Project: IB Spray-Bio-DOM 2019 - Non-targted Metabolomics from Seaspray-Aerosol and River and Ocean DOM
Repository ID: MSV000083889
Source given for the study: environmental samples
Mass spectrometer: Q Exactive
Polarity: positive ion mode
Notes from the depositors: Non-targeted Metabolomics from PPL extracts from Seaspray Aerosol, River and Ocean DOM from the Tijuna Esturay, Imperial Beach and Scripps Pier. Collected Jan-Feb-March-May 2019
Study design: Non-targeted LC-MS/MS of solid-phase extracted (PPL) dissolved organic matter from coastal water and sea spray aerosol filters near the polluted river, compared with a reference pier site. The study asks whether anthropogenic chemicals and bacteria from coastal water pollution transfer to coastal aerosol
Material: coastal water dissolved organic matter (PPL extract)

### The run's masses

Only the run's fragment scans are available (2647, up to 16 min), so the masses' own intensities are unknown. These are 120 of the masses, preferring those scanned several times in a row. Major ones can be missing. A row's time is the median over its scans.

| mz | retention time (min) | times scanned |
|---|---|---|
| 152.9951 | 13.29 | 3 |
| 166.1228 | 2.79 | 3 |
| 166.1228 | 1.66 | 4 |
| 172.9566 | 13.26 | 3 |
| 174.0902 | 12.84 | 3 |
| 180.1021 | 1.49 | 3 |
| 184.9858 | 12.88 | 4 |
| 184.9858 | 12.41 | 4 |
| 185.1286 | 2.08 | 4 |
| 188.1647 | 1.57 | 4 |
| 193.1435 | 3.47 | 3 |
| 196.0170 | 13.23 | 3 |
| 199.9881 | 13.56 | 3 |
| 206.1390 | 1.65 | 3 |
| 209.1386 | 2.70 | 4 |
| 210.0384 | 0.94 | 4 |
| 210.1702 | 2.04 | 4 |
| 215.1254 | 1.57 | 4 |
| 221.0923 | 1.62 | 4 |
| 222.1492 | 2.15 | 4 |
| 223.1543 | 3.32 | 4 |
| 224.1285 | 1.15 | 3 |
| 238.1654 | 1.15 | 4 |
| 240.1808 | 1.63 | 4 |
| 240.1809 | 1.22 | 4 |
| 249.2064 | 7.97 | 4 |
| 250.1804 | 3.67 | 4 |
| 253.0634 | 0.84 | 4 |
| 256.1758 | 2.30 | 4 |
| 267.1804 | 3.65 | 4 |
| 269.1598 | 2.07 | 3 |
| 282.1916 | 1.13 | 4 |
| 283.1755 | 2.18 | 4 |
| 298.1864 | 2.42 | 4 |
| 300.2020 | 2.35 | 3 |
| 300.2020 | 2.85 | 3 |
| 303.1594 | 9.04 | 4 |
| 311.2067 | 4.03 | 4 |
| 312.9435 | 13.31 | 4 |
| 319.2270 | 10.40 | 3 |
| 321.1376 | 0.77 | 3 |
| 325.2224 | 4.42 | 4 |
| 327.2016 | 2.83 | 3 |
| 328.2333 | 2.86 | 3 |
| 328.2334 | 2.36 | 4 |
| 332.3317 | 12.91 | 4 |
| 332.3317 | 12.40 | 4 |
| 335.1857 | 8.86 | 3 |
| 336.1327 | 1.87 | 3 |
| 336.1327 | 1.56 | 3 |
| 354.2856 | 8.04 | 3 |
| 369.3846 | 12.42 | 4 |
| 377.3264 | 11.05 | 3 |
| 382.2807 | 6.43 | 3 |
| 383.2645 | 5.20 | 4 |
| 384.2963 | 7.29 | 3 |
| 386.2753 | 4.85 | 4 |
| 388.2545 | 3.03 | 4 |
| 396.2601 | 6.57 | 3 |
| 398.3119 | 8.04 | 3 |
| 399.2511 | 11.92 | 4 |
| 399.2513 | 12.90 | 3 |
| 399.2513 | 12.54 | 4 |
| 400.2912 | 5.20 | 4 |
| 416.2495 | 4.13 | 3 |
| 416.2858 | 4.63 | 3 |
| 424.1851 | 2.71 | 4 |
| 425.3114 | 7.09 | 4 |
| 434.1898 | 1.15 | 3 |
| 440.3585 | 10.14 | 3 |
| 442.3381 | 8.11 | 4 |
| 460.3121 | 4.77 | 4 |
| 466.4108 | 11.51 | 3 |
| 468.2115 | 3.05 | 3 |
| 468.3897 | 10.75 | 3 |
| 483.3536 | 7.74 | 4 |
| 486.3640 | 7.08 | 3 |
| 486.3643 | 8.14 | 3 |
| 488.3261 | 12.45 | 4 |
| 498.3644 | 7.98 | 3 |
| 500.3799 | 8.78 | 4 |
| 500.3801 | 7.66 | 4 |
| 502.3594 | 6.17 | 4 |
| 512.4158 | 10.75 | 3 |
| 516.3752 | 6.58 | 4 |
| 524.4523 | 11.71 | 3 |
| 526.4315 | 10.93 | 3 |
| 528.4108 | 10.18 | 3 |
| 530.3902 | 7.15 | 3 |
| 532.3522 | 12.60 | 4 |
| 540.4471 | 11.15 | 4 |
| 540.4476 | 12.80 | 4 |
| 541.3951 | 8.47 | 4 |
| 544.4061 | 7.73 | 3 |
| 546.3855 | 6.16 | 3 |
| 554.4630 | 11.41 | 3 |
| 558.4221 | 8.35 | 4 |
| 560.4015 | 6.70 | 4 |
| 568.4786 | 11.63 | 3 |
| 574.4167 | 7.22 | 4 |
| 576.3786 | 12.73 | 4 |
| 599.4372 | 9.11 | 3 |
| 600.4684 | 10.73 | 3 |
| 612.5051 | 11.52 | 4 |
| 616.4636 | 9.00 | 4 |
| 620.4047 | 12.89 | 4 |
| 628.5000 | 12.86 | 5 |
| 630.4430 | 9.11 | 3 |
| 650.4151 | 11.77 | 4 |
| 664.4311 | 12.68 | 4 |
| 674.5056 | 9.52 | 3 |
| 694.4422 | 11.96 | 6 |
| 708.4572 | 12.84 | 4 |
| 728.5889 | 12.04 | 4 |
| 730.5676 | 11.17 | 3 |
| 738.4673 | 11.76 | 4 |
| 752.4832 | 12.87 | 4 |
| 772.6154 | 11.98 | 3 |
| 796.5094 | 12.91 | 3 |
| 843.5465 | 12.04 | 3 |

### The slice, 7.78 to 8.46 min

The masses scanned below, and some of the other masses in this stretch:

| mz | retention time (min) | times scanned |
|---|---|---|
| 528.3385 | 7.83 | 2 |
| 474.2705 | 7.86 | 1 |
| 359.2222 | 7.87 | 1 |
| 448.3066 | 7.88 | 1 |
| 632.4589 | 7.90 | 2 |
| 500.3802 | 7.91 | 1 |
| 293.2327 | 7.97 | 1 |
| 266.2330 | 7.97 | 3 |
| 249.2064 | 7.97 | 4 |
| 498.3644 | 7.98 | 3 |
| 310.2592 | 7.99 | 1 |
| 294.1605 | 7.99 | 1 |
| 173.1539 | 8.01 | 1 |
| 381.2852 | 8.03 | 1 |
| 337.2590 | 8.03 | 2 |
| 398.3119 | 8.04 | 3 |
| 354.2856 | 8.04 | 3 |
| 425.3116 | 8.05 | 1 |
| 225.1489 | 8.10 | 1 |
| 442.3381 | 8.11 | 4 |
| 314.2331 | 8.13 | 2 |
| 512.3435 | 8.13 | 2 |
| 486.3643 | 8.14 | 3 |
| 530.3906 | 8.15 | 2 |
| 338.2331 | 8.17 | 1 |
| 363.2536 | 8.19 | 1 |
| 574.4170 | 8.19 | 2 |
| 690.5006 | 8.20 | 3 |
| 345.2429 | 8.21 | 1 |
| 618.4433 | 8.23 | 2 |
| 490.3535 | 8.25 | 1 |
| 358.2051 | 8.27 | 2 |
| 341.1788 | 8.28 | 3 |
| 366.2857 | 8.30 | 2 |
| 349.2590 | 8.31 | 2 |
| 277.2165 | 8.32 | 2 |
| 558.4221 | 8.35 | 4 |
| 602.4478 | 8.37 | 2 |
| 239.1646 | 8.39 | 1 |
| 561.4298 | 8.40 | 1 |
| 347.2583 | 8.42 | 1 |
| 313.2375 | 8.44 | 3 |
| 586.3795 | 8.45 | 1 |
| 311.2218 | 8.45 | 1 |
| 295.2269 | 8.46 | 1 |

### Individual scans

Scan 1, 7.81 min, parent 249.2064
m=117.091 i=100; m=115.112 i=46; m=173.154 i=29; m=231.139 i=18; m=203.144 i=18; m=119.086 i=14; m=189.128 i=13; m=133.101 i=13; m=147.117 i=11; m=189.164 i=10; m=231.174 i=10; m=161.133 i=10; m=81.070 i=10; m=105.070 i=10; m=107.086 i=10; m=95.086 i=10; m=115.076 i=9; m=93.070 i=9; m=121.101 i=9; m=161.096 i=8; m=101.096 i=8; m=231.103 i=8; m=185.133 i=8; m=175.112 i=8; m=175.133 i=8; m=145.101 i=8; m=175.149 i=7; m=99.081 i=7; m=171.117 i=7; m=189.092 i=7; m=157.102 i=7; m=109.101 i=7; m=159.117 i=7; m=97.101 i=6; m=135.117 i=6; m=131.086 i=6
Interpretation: C13H29O4+; most likely C13H28O4 as [M+H]+. No structure assigned. Class: Organooxygen compounds.
Peak formulas, by exact mass: m/z 175.133 C9H19O3+ (C4H10O lost) | m/z 173.154 C10H21O2+ (C3H8O2 lost) | m/z 161.133 C12H17+ | m/z 147.117 C11H15+ | m/z 135.117 C10H15+ | m/z 121.101 C9H13+ | m/z 119.086 C9H11+ | m/z 117.091 C6H13O2+ | m/z 115.112 C7H15O+ | m/z 115.076 C6H11O2+ | m/z 109.101 C8H13+ | m/z 107.086 C8H11+ | m/z 105.070 C8H9+ | m/z 101.096 C6H13O+ | m/z 99.081 C6H11O+ | m/z 97.101 C7H13+ | m/z 95.086 C7H11+ | m/z 93.070 C7H9+ | m/z 81.070 C6H9+

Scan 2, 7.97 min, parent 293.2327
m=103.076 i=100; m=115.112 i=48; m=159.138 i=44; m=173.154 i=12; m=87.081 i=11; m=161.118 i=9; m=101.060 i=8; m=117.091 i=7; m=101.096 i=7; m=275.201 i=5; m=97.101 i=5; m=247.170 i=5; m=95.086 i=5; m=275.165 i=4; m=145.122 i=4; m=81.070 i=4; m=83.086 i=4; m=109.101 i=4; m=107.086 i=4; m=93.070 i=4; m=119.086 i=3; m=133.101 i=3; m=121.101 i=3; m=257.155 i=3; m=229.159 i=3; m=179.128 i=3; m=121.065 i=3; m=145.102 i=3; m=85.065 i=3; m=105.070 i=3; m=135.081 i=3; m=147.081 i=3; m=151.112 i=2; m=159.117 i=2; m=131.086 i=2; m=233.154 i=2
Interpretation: C15H33O5+; most likely C15H32O5 as [M+H]+. No structure assigned. Class: Organooxygen compounds.
Peak formulas, by exact mass: m/z 173.154 C10H21O2+ | m/z 161.118 C8H17O3+ | m/z 159.138 C9H19O2+ | m/z 145.122 C8H17O2+ | m/z 117.091 C6H13O2+ | m/z 115.112 C7H15O+ | m/z 103.076 C5H11O2+ | m/z 101.096 C6H13O+ | m/z 101.060 C5H9O2+ | m/z 97.101 C7H13+ | m/z 95.086 C7H11+ | m/z 87.081 C5H11O+

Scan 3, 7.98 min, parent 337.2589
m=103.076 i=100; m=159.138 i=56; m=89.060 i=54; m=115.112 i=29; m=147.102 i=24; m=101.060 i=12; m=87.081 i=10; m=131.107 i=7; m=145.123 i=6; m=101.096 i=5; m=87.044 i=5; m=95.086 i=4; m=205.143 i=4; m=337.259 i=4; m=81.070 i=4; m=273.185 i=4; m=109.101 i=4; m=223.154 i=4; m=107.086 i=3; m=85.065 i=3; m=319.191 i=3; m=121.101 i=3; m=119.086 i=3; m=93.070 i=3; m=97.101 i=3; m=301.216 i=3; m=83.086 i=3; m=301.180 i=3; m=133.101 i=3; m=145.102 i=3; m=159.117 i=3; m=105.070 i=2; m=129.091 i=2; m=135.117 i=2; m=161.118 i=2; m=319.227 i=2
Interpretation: C17H37O6+; most likely C17H36O6 as [M+H]+. No structure assigned.
Peak formulas, by exact mass: m/z 337.259 C17H37O6+ precursor | m/z 205.143 C10H21O4+ | m/z 159.138 C9H19O2+ | m/z 147.102 C7H15O3+ | m/z 145.123 C8H17O2+ | m/z 131.107 C7H15O2+ | m/z 115.112 C7H15O+ | m/z 103.076 C5H11O2+ | m/z 101.096 C6H13O+ | m/z 101.060 C5H9O2+ | m/z 95.086 C7H11+ | m/z 89.060 C4H9O2+ | m/z 87.081 C5H11O+ | m/z 87.044 C4H7O2+ | m/z 81.070 C6H9+

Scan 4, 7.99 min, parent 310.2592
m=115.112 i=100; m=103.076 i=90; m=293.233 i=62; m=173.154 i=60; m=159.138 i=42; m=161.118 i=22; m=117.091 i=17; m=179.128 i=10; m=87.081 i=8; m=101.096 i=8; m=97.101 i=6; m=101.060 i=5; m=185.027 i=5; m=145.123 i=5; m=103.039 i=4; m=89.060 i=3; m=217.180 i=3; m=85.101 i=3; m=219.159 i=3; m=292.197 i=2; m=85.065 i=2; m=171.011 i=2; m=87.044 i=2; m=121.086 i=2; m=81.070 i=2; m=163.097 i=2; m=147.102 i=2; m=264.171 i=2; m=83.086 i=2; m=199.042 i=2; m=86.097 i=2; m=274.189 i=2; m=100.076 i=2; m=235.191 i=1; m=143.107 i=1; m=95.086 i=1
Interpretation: Elutes with scan 2, and together they fit one molecule, C15H32O5, as [M+H]+ there and [M+NH4]+ here. That would make the ion C15H36NO5+.
Chance of each structure for C15H32O5 [M+NH4]+: CCCCOCCCOCCCOCCOCCCO (in silico) 7% | CCCCOCCCOCCCOCCOCCOC (in silico) 4% | none of these 89%
Peak formulas, by exact mass: m/z 293.233 C15H33O5+ (NH3 lost) | m/z 179.128 C8H19O4+ | m/z 161.118 C8H17O3+ | m/z 159.138 C9H19O2+ | m/z 145.123 C8H17O2+ | m/z 117.091 C6H13O2+ | m/z 115.112 C7H15O+ | m/z 103.076 C5H11O2+ | m/z 103.039 C4H7O3+ | m/z 101.096 C6H13O+ | m/z 101.060 C5H9O2+ | m/z 97.101 C7H13+ | m/z 87.081 C5H11O+

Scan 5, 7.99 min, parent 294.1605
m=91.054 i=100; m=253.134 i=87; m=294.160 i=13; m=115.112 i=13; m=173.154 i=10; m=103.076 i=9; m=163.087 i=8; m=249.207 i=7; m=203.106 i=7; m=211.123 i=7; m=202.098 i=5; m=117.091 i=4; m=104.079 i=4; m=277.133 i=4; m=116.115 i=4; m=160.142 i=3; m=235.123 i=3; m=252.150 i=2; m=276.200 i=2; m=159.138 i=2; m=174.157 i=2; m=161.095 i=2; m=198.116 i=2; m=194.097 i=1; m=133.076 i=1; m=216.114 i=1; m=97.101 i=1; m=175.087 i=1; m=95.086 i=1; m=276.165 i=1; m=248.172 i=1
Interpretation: Ion formula C18H20N3O+; adduct and structure open.
Peak formulas, by exact mass: m/z 294.160 C18H20N3O+ precursor | m/z 277.133 C18H17N2O+ (NH3 lost) | m/z 253.134 C16H17N2O+ (C2H3N lost) | m/z 211.123 C14H15N2+ (C4H5NO lost) | m/z 202.098 C11H12N3O+ (C7H8 lost) | m/z 163.087 C9H11N2O+ | m/z 91.054 C7H7+

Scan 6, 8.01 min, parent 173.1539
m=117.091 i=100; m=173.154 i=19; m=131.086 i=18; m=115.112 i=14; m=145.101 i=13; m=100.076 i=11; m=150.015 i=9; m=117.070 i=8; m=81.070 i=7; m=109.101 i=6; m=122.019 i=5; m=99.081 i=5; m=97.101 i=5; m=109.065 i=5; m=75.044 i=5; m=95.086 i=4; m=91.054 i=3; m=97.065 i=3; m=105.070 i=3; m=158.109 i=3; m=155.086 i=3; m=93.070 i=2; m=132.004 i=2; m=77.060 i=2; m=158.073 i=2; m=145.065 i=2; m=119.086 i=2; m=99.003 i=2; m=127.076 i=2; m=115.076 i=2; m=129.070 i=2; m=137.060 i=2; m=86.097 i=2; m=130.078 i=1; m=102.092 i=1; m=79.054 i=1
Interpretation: C10H21O2+; most likely C10H20O2 as [M+H]+. No structure assigned.
Peak formulas, by exact mass: m/z 173.154 C10H21O2+ precursor | m/z 117.091 C6H13O2+ (C4H8 lost) | m/z 115.112 C7H15O+ (C3H6O lost) | m/z 109.101 C8H13+ | m/z 99.081 C6H11O+ (C4H10O lost) | m/z 97.101 C7H13+ (C3H8O2 lost) | m/z 81.070 C6H9+ | m/z 75.044 C3H7O2+ (C7H14 lost)

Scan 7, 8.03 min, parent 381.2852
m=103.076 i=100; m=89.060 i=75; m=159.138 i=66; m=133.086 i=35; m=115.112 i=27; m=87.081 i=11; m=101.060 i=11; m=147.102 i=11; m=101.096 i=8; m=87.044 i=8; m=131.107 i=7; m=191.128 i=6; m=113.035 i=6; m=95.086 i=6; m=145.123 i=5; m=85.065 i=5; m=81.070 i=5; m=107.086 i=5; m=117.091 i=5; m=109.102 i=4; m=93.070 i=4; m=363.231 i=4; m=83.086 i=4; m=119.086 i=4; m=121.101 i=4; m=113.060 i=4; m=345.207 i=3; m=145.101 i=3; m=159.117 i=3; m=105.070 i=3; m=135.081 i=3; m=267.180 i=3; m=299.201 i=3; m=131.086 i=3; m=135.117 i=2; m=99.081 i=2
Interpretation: C19H41O7+; most likely C19H40O7 as [M+H]+. No structure assigned. Class: Organooxygen compounds.
Peak formulas, by exact mass: m/z 191.128 C9H19O4+ | m/z 159.138 C9H19O2+ | m/z 147.102 C7H15O3+ | m/z 145.123 C8H17O2+ | m/z 131.107 C7H15O2+ | m/z 121.101 C9H13+ | m/z 119.086 C9H11+ | m/z 117.091 C6H13O2+ | m/z 115.112 C7H15O+ | m/z 109.102 C8H13+ | m/z 107.086 C8H11+ | m/z 103.076 C5H11O2+ | m/z 101.096 C6H13O+ | m/z 101.060 C5H9O2+ | m/z 95.086 C7H11+ | m/z 93.070 C7H9+ | m/z 89.060 C4H9O2+ | m/z 87.081 C5H11O+ | m/z 87.044 C4H7O2+ | m/z 85.065 C5H9O+ | m/z 83.086 C6H11+ | m/z 81.070 C6H9+

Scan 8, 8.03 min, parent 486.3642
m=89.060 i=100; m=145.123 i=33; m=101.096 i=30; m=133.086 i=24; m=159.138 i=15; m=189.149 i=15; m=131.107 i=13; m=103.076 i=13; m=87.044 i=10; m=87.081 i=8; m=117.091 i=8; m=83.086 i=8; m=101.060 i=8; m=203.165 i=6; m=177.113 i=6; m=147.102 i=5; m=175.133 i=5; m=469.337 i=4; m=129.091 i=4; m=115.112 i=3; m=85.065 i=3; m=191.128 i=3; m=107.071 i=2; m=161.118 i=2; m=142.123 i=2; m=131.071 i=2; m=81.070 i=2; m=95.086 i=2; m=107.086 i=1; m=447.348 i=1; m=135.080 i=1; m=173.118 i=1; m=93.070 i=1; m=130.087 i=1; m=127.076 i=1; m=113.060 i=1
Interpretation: C23H52NO9+; most likely C23H48O9 as [M+NH4]+. No structure assigned. Class: Organooxygen compounds.
Chance of each structure for C23H48O9 [M+NH4]+: CCCCOCCOCCOCCOCCOCCOCCOCCOCCOC(C)C 11% | CCCCOCCOCCOCCOCCOCC(O)COCCOCCOCCCC 6% | CCCCOCCOCCOCCOCCOCCOCCOCCOCCOCCC (in silico) 3% | none of these 80%
Peak formulas, by exact mass: m/z 469.337 C23H49O9+ (NH3 lost) | m/z 203.165 C11H23O3+ | m/z 189.149 C10H21O3+ | m/z 177.113 C8H17O4+ | m/z 175.133 C9H19O3+ | m/z 159.138 C9H19O2+ | m/z 147.102 C7H15O3+ | m/z 145.123 C8H17O2+ | m/z 131.107 C7H15O2+ | m/z 117.091 C6H13O2+ | m/z 103.076 C5H11O2+ | m/z 101.096 C6H13O+ | m/z 101.060 C5H9O2+ | m/z 89.060 C4H9O2+ | m/z 87.081 C5H11O+ | m/z 87.044 C4H7O2+ | m/z 83.086 C6H11+

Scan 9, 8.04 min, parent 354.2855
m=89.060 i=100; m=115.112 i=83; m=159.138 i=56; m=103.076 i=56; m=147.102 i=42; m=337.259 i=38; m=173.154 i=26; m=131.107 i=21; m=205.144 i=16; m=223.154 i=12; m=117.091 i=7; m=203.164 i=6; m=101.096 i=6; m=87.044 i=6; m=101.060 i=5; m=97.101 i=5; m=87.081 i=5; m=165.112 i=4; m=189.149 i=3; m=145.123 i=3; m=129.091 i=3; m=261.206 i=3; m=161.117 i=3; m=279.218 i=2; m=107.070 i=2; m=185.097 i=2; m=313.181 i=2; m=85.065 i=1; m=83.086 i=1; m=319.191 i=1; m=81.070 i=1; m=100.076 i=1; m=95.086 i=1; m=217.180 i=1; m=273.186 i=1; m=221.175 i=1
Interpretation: Comes out with scan 3, and together they fit one molecule, C17H36O6, as [M+H]+ there and [M+NH4]+ here. That would make the ion C17H40NO6+.
Peak formulas, by exact mass: m/z 337.259 C17H37O6+ (NH3 lost) | m/z 223.154 C10H23O5+ | m/z 173.154 C10H21O2+ | m/z 165.112 C7H17O4+ | m/z 159.138 C9H19O2+ | m/z 147.102 C7H15O3+ | m/z 131.107 C7H15O2+ | m/z 117.091 C6H13O2+ | m/z 115.112 C7H15O+ | m/z 103.076 C5H11O2+ | m/z 101.096 C6H13O+ | m/z 101.060 C5H9O2+ | m/z 97.101 C7H13+ | m/z 89.060 C4H9O2+ | m/z 87.081 C5H11O+ | m/z 87.044 C4H7O2+

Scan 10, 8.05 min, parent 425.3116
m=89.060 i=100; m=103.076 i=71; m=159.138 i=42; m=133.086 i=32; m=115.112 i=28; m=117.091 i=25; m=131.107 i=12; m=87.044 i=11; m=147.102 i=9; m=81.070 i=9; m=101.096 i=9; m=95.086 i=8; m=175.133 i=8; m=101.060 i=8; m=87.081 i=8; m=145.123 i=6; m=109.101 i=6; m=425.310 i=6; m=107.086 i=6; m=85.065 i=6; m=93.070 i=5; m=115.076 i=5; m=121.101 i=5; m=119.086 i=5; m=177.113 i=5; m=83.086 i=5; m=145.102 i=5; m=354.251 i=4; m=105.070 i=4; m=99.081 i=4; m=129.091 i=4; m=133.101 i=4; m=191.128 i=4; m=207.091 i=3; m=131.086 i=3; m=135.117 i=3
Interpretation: C21H45O8+; most likely C21H44O8 as [M+H]+. No structure assigned. Class: Organooxygen compounds.
Chance of each structure for C21H44O8 [M+H]+: CCCCOCCOCCOCCOCCOCCOCCOCCOC(C)C 7% | CCCCOCCOCCOCCOCCOCCOCCOCCOCCC (in silico) 6% | none of these 87%
Peak formulas, by exact mass: m/z 425.310 C21H45O8+ precursor | m/z 177.113 C8H17O4+ | m/z 175.133 C9H19O3+ | m/z 159.138 C9H19O2+ | m/z 147.102 C7H15O3+ | m/z 145.123 C8H17O2+ | m/z 145.102 C11H13+ | m/z 131.107 C7H15O2+ | m/z 121.101 C9H13+ | m/z 119.086 C9H11+ | m/z 117.091 C6H13O2+ | m/z 115.112 C7H15O+ | m/z 115.076 C6H11O2+ | m/z 109.101 C8H13+ | m/z 107.086 C8H11+ | m/z 105.070 C8H9+ | m/z 103.076 C5H11O2+ | m/z 101.096 C6H13O+ | m/z 101.060 C5H9O2+ | m/z 99.081 C6H11O+ | m/z 95.086 C7H11+ | m/z 93.070 C7H9+ | m/z 89.060 C4H9O2+ | m/z 87.081 C5H11O+ | m/z 87.044 C4H7O2+ | m/z 85.065 C5H9O+ | m/z 83.086 C6H11+ | m/z 81.070 C6H9+

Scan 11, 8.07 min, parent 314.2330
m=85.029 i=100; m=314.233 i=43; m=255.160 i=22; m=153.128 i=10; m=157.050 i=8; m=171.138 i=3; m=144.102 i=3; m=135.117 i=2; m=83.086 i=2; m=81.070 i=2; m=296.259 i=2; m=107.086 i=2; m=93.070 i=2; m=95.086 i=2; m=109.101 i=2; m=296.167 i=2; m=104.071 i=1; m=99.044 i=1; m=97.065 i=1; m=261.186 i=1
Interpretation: Lipid: CAR 10:1 (C17H31NO4, [M+H]+).
Peak formulas, by exact mass: m/z 314.233 C17H32NO4+ precursor | m/z 255.160 C14H23O4+ (C3H9N lost) | m/z 157.050 C7H9O4+ | m/z 153.128 C10H17O+ | m/z 85.029 C4H5O2+

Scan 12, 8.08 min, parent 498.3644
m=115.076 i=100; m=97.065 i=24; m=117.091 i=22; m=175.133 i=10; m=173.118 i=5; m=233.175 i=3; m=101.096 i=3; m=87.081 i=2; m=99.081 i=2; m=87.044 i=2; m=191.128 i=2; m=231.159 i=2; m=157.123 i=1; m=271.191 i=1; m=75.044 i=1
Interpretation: C24H52NO9+; most likely C24H48O9 as [M+NH4]+. No structure assigned.
Peak formulas, by exact mass: m/z 175.133 C9H19O3+ | m/z 173.118 C9H17O3+ | m/z 117.091 C6H13O2+ | m/z 115.076 C6H11O2+ | m/z 97.065 C6H9O+

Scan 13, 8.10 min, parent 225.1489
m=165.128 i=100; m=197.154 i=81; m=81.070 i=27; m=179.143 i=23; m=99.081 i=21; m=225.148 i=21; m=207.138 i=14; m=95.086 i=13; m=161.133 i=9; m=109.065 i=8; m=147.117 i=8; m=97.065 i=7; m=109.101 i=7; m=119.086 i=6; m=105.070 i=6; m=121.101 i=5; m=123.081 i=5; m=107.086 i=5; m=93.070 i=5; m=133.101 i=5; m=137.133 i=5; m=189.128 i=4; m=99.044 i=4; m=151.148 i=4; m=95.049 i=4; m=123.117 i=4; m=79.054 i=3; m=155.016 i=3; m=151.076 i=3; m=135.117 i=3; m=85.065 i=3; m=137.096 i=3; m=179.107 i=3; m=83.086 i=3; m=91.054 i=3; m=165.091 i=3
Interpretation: Ion formula C13H21O3+; adduct and structure open.
Peak formulas, by exact mass: m/z 225.148 C13H21O3+ precursor | m/z 207.138 C13H19O2+ (H2O lost) | m/z 197.154 C12H21O2+ (CO lost) | m/z 189.128 C13H17O+ (2 H2O lost) | m/z 179.143 C12H19O+ (CH2O2 lost) | m/z 165.128 C11H17O+ (C2H4O2 lost) | m/z 161.133 C12H17+ (CH2O2 + H2O lost) | m/z 151.148 C11H19+ (C2H2O3 lost) | m/z 147.117 C11H15+ (C2H6O3 lost) | m/z 137.133 C10H17+ (C3H4O3 lost) | m/z 123.081 C8H11O+ | m/z 121.101 C9H13+ | m/z 119.086 C9H11+ | m/z 109.101 C8H13+ | m/z 109.065 C7H9O+ | m/z 107.086 C8H11+ | m/z 105.070 C8H9+ | m/z 99.081 C6H11O+ | m/z 99.044 C5H7O2+ | m/z 97.065 C6H9O+ | m/z 95.086 C7H11+ | m/z 93.070 C7H9+ | m/z 81.070 C6H9+

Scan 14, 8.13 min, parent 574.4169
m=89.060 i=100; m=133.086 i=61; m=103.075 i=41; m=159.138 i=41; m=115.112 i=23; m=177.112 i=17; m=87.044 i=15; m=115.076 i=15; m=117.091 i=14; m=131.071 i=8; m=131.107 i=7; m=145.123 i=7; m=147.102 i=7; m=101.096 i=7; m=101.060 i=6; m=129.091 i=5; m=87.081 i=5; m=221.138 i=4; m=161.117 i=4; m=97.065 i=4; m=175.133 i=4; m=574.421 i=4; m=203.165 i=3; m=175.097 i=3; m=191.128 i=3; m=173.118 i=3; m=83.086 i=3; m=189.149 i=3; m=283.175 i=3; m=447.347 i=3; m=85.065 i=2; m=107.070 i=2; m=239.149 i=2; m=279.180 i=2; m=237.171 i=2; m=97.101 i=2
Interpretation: C27H60NO11+; most likely C27H56O11 as [M+NH4]+. No structure assigned. Class: Organooxygen compounds.
Peak formulas, by exact mass: m/z 574.421 C27H60NO11+ precursor | m/z 221.138 C10H21O5+ | m/z 177.112 C8H17O4+ | m/z 159.138 C9H19O2+ | m/z 147.102 C7H15O3+ | m/z 145.123 C8H17O2+ | m/z 131.107 C7H15O2+ | m/z 131.071 C6H11O3+ | m/z 129.091 C7H13O2+ | m/z 117.091 C6H13O2+ | m/z 115.112 C7H15O+ | m/z 115.076 C6H11O2+ | m/z 103.075 C5H11O2+ | m/z 101.096 C6H13O+ | m/z 101.060 C5H9O2+ | m/z 89.060 C4H9O2+ | m/z 87.081 C5H11O+ | m/z 87.044 C4H7O2+

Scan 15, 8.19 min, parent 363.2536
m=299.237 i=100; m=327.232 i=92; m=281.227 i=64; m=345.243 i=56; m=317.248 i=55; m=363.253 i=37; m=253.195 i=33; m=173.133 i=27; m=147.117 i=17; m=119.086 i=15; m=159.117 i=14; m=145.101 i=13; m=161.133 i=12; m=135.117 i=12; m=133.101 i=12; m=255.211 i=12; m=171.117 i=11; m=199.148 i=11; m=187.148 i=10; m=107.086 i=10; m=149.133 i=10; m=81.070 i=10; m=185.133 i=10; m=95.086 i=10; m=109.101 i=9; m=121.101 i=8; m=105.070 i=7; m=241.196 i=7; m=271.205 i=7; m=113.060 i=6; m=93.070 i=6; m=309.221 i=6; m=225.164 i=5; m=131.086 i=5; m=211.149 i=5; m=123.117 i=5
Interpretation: C22H35O4+; most likely C22H34O4 as [M+H]+. No structure assigned.
Peak formulas, by exact mass: m/z 363.253 C22H35O4+ precursor | m/z 345.243 C22H33O3+ (H2O lost) | m/z 327.232 C22H31O2+ (2 H2O lost) | m/z 317.248 C21H33O2+ (CH2O2 lost) | m/z 309.221 C22H29O+ (3 H2O lost) | m/z 299.237 C21H31O+ (CH2O2 + H2O lost) | m/z 281.227 C21H29+ | m/z 271.205 C19H27O+ (C3H8O3 lost) | m/z 255.211 C19H27+ | m/z 253.195 C19H25+ | m/z 241.196 C18H25+ | m/z 199.148 C15H19+ | m/z 187.148 C14H19+ | m/z 185.133 C14H17+ | m/z 173.133 C13H17+ | m/z 171.117 C13H15+ | m/z 161.133 C12H17+ | m/z 159.117 C12H15+ | m/z 149.133 C11H17+ | m/z 147.117 C11H15+ | m/z 145.101 C11H13+ | m/z 135.117 C10H15+ | m/z 131.086 C10H11+ | m/z 123.117 C9H15+ | m/z 121.101 C9H13+ | m/z 119.086 C9H11+ | m/z 113.060 C6H9O2+ | m/z 109.101 C8H13+ | m/z 107.086 C8H11+ | m/z 105.070 C8H9+ | m/z 95.086 C7H11+ | m/z 93.070 C7H9+ | m/z 81.070 C6H9+

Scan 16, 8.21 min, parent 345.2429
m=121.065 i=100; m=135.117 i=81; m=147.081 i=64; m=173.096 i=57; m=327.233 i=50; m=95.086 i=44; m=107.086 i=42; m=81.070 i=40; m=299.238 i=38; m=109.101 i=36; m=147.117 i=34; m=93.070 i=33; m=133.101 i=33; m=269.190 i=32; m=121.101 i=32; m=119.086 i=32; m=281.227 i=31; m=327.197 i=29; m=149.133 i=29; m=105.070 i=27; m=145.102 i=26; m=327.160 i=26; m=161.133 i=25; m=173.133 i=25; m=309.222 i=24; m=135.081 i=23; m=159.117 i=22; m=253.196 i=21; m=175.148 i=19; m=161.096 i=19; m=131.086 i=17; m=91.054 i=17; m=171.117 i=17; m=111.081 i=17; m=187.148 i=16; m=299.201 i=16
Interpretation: Comes out with scan 15, and the two masses fit one molecule, C22H34O4, as [M+H]+ there and [M+H-H2O]+ here. That would make the ion C22H33O3+.
Peak formulas, by exact mass: m/z 327.233 C22H31O2+ (H2O lost) | m/z 309.222 C22H29O+ (2 H2O lost) | m/z 299.238 C21H31O+ (CH2O2 lost) | m/z 299.201 C20H27O2+ (C2H6O lost) | m/z 281.227 C21H29+ (CH2O2 + H2O lost) | m/z 269.190 C19H25O+ (C3H8O2 lost) | m/z 253.196 C19H25+ (C3H8O3 lost) | m/z 187.148 C14H19+ | m/z 175.148 C13H19+ | m/z 173.133 C13H17+ | m/z 173.096 C12H13O+ | m/z 171.117 C13H15+ | m/z 161.133 C12H17+ | m/z 161.096 C11H13O+ | m/z 159.117 C12H15+ | m/z 149.133 C11H17+ | m/z 147.117 C11H15+ | m/z 147.081 C10H11O+ | m/z 145.102 C11H13+ | m/z 135.117 C10H15+ | m/z 135.081 C9H11O+ | m/z 131.086 C10H11+ | m/z 121.101 C9H13+ | m/z 121.065 C8H9O+ | m/z 119.086 C9H11+ | m/z 111.081 C7H11O+ | m/z 109.101 C8H13+ | m/z 107.086 C8H11+ | m/z 105.070 C8H9+ | m/z 95.086 C7H11+ | m/z 93.070 C7H9+ | m/z 91.054 C7H7+ | m/z 81.070 C6H9+

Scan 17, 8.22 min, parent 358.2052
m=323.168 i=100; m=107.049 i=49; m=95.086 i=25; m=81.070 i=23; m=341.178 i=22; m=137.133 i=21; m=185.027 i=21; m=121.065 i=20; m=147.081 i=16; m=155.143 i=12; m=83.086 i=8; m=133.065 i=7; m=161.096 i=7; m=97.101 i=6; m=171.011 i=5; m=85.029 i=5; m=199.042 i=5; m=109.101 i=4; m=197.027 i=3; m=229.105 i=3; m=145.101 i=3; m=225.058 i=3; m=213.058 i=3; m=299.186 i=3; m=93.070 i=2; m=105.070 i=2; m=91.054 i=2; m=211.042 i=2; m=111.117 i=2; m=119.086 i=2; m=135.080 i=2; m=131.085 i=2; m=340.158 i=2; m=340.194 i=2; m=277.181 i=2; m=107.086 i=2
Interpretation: Ion formula C18H32NO4S+; adduct and structure open.
Peak formulas, by exact mass: m/z 341.178 C18H29O4S+ (NH3 lost) | m/z 323.168 C18H27O3S+ (H2O + NH3 lost) | m/z 199.042 C9H11O3S+ | m/z 185.027 C8H9O3S+ | m/z 171.011 C7H7O3S+ | m/z 161.096 C11H13O+ | m/z 155.143 C10H19O+ | m/z 147.081 C10H11O+ | m/z 137.133 C10H17+ | m/z 133.065 C9H9O+ | m/z 121.065 C8H9O+ | m/z 107.049 C7H7O+ | m/z 97.101 C7H13+ | m/z 95.086 C7H11+ | m/z 85.029 C4H5O2+ | m/z 83.086 C6H11+ | m/z 81.070 C6H9+

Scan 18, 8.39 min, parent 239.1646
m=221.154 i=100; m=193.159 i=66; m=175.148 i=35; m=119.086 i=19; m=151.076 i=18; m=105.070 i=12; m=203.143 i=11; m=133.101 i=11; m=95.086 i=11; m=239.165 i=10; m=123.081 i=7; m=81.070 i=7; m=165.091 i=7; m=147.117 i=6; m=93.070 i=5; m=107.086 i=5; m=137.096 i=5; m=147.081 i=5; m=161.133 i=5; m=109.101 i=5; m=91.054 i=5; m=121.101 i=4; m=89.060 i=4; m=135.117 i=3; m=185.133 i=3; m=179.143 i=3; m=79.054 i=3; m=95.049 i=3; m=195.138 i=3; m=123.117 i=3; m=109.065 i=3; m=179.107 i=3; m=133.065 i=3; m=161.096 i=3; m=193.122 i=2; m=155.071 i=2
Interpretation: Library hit: 3,4-Dimethyl-5-pentyl-2-furanpropanoic acid; C14H22O3; [M+H]+; CCCCCc1oc(CCC(=O)O)c(C)c1C. Belongs to Fatty Acyls.
Peak formulas, by exact mass: m/z 239.165 C14H23O3+ precursor | m/z 221.154 C14H21O2+ (H2O lost) | m/z 203.143 C14H19O+ (2 H2O lost) | m/z 193.159 C13H21O+ (CH2O2 lost) | m/z 175.148 C13H19+ (CH2O2 + H2O lost) | m/z 165.091 C10H13O2+ (C4H10O lost) | m/z 151.076 C9H11O2+ (C5H12O lost) | m/z 147.117 C11H15+ (C3H8O3 lost) | m/z 137.096 C9H13O+ | m/z 123.117 C9H15+ | m/z 123.081 C8H11O+ | m/z 119.086 C9H11+ | m/z 109.101 C8H13+ | m/z 109.065 C7H9O+ | m/z 107.086 C8H11+ | m/z 105.070 C8H9+ | m/z 95.086 C7H11+ | m/z 93.070 C7H9+ | m/z 91.054 C7H7+ | m/z 81.070 C6H9+ | m/z 79.054 C6H7+

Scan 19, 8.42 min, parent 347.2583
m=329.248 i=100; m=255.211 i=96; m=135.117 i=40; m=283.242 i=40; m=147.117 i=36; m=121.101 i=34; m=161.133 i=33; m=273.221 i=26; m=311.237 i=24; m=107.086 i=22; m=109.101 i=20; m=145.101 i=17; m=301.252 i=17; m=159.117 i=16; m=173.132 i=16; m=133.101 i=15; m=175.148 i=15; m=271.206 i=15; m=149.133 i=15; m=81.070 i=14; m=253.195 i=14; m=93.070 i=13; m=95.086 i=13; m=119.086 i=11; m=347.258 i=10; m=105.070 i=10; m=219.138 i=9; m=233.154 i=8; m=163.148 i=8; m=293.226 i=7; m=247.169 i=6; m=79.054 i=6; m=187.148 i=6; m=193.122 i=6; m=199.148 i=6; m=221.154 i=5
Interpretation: Ion formula C22H35O3+; adduct and structure open. Class: Steroids and steroid derivatives.
Chance of each structure: CC1C(=O)OC2CC3C4CCC5CC(O)CCC5(C)C4CCC3(C)C21 as [M+H]+ 13% | Dinordeoxycholic acid, CC(C(=O)O)C1CCC2C3CCC4CC(O)CCC4(C)C3CC(O)C12C as [M+H-H2O]+ 6% | Bis-nor-chenodeoxycholic-acid, CC(C(=O)O)C1CCC2C3C(O)CC4CC(O)CCC4(C)C3CCC12C as [M+H-H2O]+ 4% | none of these 77%
Peak formulas, by exact mass: m/z 347.258 C22H35O3+ precursor | m/z 329.248 C22H33O2+ (H2O lost) | m/z 311.237 C22H31O+ (2 H2O lost) | m/z 301.252 C21H33O+ (CH2O2 lost) | m/z 293.226 C22H29+ (3 H2O lost) | m/z 283.242 C21H31+ (CH2O2 + H2O lost) | m/z 273.221 C19H29O+ (C3H6O2 lost) | m/z 271.206 C19H27O+ (C3H8O2 lost) | m/z 255.211 C19H27+ (C3H8O3 lost) | m/z 253.195 C19H25+ | m/z 247.169 C16H23O2+ | m/z 233.154 C15H21O2+ | m/z 221.154 C14H21O2+ | m/z 219.138 C14H19O2+ | m/z 199.148 C15H19+ | m/z 193.122 C12H17O2+ | m/z 187.148 C14H19+ | m/z 175.148 C13H19+ | m/z 173.132 C13H17+ | m/z 163.148 C12H19+ | m/z 161.133 C12H17+ | m/z 159.117 C12H15+ | m/z 149.133 C11H17+ | m/z 147.117 C11H15+ | m/z 145.101 C11H13+ | m/z 135.117 C10H15+ | m/z 121.101 C9H13+ | m/z 119.086 C9H11+ | m/z 109.101 C8H13+ | m/z 107.086 C8H11+ | m/z 105.070 C8H9+ | m/z 95.086 C7H11+ | m/z 93.070 C7H9+ | m/z 81.070 C6H9+ | m/z 79.054 C6H7+

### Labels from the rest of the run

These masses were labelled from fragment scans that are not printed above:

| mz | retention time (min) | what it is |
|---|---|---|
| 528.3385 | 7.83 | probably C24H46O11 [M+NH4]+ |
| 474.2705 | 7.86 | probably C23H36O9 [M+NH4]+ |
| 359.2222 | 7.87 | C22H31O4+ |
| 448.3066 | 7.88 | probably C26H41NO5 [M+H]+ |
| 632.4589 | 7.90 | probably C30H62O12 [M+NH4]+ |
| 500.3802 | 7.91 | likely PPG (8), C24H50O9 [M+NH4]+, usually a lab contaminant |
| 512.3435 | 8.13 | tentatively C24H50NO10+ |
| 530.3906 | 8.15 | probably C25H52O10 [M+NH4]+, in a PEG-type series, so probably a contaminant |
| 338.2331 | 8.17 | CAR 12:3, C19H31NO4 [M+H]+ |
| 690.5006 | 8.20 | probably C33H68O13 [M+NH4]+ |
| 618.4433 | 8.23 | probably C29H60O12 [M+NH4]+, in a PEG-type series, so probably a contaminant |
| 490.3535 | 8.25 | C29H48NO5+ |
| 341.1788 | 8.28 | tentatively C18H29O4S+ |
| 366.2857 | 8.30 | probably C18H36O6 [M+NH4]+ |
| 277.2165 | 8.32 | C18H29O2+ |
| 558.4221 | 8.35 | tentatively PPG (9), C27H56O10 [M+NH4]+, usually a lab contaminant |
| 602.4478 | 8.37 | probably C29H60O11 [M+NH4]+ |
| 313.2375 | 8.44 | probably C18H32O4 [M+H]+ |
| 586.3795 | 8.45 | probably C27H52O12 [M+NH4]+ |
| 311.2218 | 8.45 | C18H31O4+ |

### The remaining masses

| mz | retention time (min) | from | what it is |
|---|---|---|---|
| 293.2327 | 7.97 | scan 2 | probably C15H32O5 [M+H]+, in a PEG-type series, so probably a contaminant |
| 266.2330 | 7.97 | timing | probably [M+NH4]+ of the molecule that gives 249.2064 (C13H28O4), in a PEG-type series, so probably a contaminant |
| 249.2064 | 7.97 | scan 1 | probably C13H28O4 [M+H]+, in a PEG-type series, so probably a contaminant |
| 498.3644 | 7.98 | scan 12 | probably C24H48O9 [M+NH4]+ |
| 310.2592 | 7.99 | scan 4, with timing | probably [M+NH4]+ of the molecule that gives 293.2327 (C15H32O5), in a PEG-type series, so probably a contaminant |
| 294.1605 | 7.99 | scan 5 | C18H20N3O+ |
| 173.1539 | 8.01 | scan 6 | probably C10H20O2 [M+H]+ |
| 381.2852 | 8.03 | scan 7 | probably C19H40O7 [M+H]+, in a PEG-type series, so probably a contaminant |
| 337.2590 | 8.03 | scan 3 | probably C17H36O6 [M+H]+, in a PEG-type series, so probably a contaminant |
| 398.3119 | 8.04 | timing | probably [M+NH4]+ of the molecule that gives 381.2852 (C19H40O7), in a PEG-type series, so probably a contaminant |
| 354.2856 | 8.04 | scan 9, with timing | probably [M+NH4]+ of the molecule that gives 337.2590 (C17H36O6), in a PEG-type series, so probably a contaminant |
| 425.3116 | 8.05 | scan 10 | probably C21H44O8 [M+H]+, in a PEG-type series, so probably a contaminant |
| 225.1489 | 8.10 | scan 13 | C13H21O3+ |
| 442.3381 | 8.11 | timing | probably [M+NH4]+ of the molecule that gives 425.3116 (C21H44O8), in a PEG-type series, so probably a contaminant |
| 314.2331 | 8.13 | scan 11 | CAR 10:1, C17H31NO4 [M+H]+ |
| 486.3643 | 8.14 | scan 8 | probably C23H48O9 [M+NH4]+, in a PEG-type series, so probably a contaminant |
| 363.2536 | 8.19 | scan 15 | probably C22H34O4 [M+H]+ |
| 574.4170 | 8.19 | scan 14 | probably C27H56O11 [M+NH4]+, in a PEG-type series, so probably a contaminant |
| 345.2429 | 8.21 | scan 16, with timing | probably [M+H-H2O]+ of the molecule that gives 363.2536 (C22H34O4) |
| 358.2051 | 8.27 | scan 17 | C18H32NO4S+ |
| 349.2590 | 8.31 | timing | probably [M+H]+ of the molecule that gives 366.2857 (C18H36O6) |
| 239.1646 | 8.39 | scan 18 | putatively 3,4-Dimethyl-5-pentyl-2-furanpropanoic acid, C14H22O3 [M+H]+ |
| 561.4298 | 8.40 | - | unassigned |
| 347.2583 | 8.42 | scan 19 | C22H35O3+ |
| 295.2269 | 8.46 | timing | probably [M+H-H2O]+ of the molecule that gives 313.2375 (C18H32O4) |

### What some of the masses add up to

- At 7.97 min, 2 masses probably come from one molecule, C15H32O5, in a PEG-type series, so probably a contaminant: 293.2327 [M+H]+ and 310.2592 [M+NH4]+.
- At 7.97 min, 2 masses probably come from one molecule, C13H28O4, in a PEG-type series, so probably a contaminant: 249.2064 [M+H]+ and 266.2330 [M+NH4]+.
- At 8.03 min, 2 masses probably come from one molecule, C19H40O7, in a PEG-type series, so probably a contaminant: 381.2852 [M+H]+ and 398.3119 [M+NH4]+.
- At 8.03 min, 2 masses probably come from one molecule, C17H36O6, in a PEG-type series, so probably a contaminant: 337.2590 [M+H]+ and 354.2856 [M+NH4]+.
- At 8.05 min, 2 masses probably come from one molecule, C21H44O8, in a PEG-type series, so probably a contaminant: 425.3116 [M+H]+ and 442.3381 [M+NH4]+.
- At 8.19 min, 2 masses probably come from one molecule, C22H34O4: 363.2536 [M+H]+ and 345.2429 [M+H-H2O]+.
- At 8.30 min, 2 masses probably come from one molecule, C18H36O6: 366.2857 [M+NH4]+ and 349.2590 [M+H]+.
- At 8.44 min, 2 masses probably come from one molecule, C18H32O4: 313.2375 [M+H]+ and 295.2269 [M+H-H2O]+.